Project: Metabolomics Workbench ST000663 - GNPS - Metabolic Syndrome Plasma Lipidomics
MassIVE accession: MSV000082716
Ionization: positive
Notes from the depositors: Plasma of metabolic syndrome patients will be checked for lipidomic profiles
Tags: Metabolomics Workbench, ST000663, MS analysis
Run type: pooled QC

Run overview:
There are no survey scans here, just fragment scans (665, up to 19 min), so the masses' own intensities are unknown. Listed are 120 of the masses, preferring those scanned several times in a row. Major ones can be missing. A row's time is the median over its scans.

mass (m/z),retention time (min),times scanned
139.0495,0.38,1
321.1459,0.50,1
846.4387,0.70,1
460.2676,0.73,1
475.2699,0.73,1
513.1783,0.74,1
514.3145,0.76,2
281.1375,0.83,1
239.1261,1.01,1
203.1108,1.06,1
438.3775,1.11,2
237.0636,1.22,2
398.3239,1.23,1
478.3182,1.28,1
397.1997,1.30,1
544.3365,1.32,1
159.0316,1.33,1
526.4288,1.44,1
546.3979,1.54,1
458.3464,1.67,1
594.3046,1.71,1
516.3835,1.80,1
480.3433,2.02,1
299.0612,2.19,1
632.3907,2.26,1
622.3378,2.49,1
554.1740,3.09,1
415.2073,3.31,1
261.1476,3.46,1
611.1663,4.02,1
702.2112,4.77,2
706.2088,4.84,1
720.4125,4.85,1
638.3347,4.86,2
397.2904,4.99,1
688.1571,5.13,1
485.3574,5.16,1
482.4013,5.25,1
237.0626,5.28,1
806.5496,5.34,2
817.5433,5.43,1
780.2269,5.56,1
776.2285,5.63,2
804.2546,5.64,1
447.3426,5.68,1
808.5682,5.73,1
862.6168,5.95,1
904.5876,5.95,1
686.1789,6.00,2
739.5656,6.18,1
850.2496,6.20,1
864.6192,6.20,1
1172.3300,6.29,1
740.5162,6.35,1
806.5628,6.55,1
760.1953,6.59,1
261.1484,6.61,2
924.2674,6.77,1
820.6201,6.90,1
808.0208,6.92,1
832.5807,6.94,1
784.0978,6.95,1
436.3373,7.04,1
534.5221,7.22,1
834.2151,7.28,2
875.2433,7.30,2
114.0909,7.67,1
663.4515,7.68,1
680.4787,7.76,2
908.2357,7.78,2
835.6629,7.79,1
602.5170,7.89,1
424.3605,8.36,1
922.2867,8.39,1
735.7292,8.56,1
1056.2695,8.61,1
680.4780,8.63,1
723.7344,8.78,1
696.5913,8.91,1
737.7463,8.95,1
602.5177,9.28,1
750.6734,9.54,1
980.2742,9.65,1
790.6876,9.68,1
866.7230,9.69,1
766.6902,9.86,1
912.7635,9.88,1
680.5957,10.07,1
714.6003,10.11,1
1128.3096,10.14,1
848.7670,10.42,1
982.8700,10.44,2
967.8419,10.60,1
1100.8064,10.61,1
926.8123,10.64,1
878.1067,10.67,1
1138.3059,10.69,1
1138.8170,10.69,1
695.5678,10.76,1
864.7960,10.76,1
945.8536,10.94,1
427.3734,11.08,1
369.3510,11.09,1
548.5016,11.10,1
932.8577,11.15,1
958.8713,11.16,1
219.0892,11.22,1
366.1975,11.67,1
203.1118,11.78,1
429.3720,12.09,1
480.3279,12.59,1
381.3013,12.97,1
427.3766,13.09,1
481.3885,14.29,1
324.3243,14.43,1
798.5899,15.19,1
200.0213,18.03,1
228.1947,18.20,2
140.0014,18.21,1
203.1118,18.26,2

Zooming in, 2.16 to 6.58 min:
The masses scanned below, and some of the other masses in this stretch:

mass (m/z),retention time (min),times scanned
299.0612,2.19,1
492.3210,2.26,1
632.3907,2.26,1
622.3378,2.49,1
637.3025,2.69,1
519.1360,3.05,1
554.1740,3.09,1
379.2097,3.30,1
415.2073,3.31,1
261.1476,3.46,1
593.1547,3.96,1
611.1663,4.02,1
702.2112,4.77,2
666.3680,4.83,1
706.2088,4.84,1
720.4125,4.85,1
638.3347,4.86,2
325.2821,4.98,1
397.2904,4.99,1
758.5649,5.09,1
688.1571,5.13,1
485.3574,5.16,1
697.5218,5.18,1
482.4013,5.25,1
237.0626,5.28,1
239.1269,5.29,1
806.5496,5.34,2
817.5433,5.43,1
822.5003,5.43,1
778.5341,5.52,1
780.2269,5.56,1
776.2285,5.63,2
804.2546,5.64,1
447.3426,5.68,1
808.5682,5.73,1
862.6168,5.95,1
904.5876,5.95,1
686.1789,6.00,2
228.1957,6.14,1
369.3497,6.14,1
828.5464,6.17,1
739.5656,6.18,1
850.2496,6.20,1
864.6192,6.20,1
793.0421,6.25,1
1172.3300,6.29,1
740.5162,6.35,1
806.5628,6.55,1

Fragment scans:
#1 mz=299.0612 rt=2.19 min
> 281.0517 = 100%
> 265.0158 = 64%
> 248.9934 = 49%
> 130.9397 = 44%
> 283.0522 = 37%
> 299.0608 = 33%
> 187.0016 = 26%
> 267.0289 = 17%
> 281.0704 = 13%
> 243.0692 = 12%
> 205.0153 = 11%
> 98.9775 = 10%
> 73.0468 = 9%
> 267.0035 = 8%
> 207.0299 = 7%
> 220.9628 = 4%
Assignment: Likely siloxane background ion.

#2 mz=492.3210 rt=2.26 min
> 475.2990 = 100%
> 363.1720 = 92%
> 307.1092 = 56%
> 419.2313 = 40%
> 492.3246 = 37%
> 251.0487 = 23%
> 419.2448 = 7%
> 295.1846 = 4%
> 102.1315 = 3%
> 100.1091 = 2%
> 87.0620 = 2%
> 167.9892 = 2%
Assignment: C28H47NO4P+; most likely C28H43O4P as [M+NH4]+. No structure assigned. Class: Organic phosphoric acids and derivatives.
Ranked candidates for C28H43O4P [M+NH4]+:
bis(2,4-ditert-butylphenyl) hydrogen phosphate, CC(C)(C)c1ccc(OP(=O)(O)Oc2ccc(C(C)(C)C)cc2C(C)(C)C)c(C(C)(C)C)c1 0.43
something else 0.57
Assigned peaks:
492.3246: C28H47NO4P+ precursor
475.2990: C28H44O4P+ (NH3 lost)
363.1720: C20H28O4P+
307.1092: C16H20O4P+

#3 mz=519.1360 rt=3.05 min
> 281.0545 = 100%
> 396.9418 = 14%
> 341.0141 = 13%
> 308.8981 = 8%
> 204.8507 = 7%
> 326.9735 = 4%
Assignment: Likely siloxane background ion.

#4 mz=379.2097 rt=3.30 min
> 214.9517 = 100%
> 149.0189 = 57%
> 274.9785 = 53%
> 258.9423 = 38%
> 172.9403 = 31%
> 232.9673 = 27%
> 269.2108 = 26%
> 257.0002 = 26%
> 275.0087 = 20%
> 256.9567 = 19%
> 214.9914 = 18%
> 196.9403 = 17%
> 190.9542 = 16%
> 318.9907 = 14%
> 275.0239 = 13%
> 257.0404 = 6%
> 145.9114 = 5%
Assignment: Best ion formula, uncertain: C21H31O6+. Another ion of the same compound would help confirm this. Some main peaks are unassigned, so the spectrum may be mixed.

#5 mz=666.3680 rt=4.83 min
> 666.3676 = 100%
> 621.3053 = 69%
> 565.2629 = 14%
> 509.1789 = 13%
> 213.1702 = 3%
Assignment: C39H46F2N7O+ fits the precursor's mass; [M+H]+ of C39H45F2N7O. Structure not assigned.
Assigned peaks:
666.3676: C39H46F2N7O+ precursor
565.2629: C34H33F2N5O+•

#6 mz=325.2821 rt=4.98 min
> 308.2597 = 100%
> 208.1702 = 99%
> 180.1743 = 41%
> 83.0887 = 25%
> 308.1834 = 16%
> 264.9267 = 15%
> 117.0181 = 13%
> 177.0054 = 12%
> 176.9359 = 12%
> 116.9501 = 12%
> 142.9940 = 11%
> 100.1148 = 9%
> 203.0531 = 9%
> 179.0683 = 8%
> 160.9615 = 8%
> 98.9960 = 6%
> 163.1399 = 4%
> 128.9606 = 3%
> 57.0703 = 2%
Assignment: Candidate ion formulas, none certain: C19H37N2O2+ 0.16. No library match.

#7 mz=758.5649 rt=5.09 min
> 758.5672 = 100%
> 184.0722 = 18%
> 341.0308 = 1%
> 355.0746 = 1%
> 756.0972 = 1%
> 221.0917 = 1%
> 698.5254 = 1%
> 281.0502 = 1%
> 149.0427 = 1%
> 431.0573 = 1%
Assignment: [M+H]+ of PC 34:2, C42H80NO8P (rule-based lipid annotation).
Assigned peaks:
758.5672: C42H81NO8P+ precursor
184.0722: C5H15NO4P+

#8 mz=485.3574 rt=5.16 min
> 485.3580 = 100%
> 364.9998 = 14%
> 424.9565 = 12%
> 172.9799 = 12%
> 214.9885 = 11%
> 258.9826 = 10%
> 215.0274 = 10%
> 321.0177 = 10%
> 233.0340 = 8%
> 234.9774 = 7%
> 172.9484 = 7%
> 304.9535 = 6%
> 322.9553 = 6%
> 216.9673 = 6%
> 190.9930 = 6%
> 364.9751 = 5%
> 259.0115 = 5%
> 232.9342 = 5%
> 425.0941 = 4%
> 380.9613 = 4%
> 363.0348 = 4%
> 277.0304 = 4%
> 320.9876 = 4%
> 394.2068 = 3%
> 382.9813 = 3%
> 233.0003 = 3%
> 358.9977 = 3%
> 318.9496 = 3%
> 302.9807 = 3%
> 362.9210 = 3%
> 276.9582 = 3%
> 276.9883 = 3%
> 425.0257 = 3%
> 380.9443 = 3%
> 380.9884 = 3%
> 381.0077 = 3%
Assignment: Best ion formula, uncertain: C29H50NaO4+. Another ion of the same compound would help confirm this.

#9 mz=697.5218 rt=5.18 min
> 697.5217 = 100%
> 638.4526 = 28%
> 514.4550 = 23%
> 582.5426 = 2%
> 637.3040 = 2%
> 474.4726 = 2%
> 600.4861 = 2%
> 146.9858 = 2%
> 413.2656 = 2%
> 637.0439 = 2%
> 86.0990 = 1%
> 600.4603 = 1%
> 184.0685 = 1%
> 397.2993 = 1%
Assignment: Lipid SM 32:1;O2 (C37H75N2O6P, [M+Na]+); chains and positions are not fixed.
Assigned peaks:
697.5217: C37H75N2NaO6P+ precursor
638.4526: C34H66NNaO6P+ (C3H9N lost)

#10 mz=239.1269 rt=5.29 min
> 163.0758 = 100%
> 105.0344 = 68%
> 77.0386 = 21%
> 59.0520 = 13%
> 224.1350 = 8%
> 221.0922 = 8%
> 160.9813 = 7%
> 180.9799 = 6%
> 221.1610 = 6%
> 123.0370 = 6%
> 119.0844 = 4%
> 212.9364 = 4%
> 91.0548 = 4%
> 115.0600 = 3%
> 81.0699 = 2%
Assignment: Best ion formula, uncertain: C13H19O4+. The call may need more than this one scan.
Assigned peaks:
163.0758: C10H11O2+ (C3H8O2 lost)
105.0344: C7H5O+
77.0386: C6H5+

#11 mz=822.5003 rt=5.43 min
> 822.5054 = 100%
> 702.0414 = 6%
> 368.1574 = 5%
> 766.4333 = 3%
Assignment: Best ion formula, uncertain: C48H69N3NaO7+. Another ion of the same compound would help confirm this.

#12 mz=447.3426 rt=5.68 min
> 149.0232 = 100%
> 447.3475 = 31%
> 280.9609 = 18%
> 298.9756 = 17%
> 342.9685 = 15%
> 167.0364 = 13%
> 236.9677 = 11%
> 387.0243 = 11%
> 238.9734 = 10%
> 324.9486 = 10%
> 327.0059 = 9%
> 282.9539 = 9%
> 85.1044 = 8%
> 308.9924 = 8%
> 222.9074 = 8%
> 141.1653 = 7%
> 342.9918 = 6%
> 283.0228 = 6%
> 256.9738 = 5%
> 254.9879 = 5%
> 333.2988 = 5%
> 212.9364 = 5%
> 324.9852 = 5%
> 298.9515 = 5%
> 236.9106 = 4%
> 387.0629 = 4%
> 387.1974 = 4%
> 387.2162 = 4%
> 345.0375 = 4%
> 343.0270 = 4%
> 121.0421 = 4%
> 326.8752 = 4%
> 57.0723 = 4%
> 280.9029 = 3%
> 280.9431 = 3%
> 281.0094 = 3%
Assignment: Ion formula C28H47O4+; adduct and structure open. A better scan would help confirm this.

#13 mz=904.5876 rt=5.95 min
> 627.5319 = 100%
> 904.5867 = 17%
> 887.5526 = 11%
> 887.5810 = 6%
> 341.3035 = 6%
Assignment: Lipid: PI 38:4 (C47H83O13P, [M+NH4]+).
Assigned peaks:
904.5867: C47H87NO13P+ precursor
627.5319: C41H71O4+
341.3035: C21H41O3+

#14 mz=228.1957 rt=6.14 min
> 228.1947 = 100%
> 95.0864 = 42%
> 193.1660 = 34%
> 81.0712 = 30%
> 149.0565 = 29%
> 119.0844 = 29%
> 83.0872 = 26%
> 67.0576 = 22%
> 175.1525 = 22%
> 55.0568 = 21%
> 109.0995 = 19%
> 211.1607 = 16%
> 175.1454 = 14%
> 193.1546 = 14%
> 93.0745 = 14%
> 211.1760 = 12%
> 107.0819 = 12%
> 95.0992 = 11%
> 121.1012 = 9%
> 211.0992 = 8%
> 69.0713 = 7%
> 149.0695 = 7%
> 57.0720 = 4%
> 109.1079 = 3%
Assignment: Ion formula C13H26NO2+; adduct and structure open. A better scan would help confirm this. Some main peaks are unassigned, so the spectrum may be mixed.

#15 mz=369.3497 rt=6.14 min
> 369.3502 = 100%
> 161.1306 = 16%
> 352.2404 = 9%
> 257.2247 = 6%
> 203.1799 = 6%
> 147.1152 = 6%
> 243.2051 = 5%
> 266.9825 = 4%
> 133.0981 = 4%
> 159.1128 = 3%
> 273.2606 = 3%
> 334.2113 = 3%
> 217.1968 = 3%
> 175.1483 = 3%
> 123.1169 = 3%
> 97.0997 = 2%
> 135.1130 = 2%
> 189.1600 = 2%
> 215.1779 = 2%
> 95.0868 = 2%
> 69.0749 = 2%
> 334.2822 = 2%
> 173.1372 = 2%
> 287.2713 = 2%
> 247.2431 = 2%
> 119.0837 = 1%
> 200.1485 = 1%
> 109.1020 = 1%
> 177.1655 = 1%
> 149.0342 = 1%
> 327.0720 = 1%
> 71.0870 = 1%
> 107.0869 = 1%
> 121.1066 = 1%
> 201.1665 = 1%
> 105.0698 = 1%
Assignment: Ion formula C27H45+; adduct and structure open.

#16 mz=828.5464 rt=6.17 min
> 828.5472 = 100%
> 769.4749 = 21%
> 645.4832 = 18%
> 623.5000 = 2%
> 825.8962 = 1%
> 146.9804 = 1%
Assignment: C46H80NNaO8P+; most likely C46H80NO8P as [M+Na]+. No structure assigned. Class: Glycerophospholipids.
Assigned peaks:
828.5472: C46H80NNaO8P+ precursor
769.4749: C43H71NaO8P+ (C3H9N lost)

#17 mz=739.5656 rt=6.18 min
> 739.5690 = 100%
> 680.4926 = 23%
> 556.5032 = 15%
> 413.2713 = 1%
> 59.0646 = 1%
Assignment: Best ion formula, uncertain: C40H81N2NaO6P+. A better scan would help confirm this.

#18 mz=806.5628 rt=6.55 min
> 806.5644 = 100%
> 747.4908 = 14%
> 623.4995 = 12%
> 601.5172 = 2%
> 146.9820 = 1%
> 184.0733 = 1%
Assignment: Probably PC 36:3, C44H82NO8P, as [M+Na]+. A better scan would help confirm this.
Assigned peaks:
806.5644: C44H82NNaO8P+ precursor
747.4908: C41H73NaO8P+ (C3H9N lost)
146.9820: C2H5NaO4P+

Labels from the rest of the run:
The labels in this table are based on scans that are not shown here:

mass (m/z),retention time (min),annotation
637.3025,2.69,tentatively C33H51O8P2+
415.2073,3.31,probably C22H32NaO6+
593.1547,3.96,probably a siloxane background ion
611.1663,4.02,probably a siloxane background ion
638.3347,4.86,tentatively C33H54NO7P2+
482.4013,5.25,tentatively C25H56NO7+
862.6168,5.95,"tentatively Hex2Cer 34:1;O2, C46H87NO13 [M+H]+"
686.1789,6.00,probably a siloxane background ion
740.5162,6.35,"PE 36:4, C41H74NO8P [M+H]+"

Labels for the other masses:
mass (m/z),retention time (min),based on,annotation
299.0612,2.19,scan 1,probably a siloxane background ion
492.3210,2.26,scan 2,probably C28H43O4P [M+NH4]+
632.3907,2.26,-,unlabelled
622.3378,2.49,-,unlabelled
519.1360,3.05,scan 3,probably a siloxane background ion
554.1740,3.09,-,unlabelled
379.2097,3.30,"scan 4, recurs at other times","tentatively C21H31O6+ (the spectrum may be mixed) (perhaps background, or a peak's tail)"
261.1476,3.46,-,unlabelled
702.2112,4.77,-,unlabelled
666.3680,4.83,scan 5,probably C39H45F2N7O [M+H]+
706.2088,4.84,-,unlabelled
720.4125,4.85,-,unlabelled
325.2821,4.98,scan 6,unlabelled
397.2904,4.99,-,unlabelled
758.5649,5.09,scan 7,"PC 34:2, C42H80NO8P [M+H]+"
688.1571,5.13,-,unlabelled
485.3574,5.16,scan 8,tentatively C29H50NaO4+
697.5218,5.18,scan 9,"SM 32:1;O2, C37H75N2O6P [M+Na]+"
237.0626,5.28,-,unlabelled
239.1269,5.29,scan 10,tentatively C13H19O4+
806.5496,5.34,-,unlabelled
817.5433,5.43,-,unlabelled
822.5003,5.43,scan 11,tentatively C48H69N3NaO7+
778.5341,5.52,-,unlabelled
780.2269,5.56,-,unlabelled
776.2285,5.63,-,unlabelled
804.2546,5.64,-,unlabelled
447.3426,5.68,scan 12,probably C28H47O4+
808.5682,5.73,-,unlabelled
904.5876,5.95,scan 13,"PI 38:4, C47H83O13P [M+NH4]+"
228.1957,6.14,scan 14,probably C13H26NO2+ (the spectrum may be mixed)
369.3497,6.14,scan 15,probably C27H45+
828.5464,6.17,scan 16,probably C46H80NO8P [M+Na]+
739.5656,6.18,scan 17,tentatively C40H81N2NaO6P+
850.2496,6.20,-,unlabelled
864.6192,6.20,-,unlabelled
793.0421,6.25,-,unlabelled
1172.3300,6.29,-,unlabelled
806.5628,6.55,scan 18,"likely PC 36:3, C44H82NO8P [M+Na]+"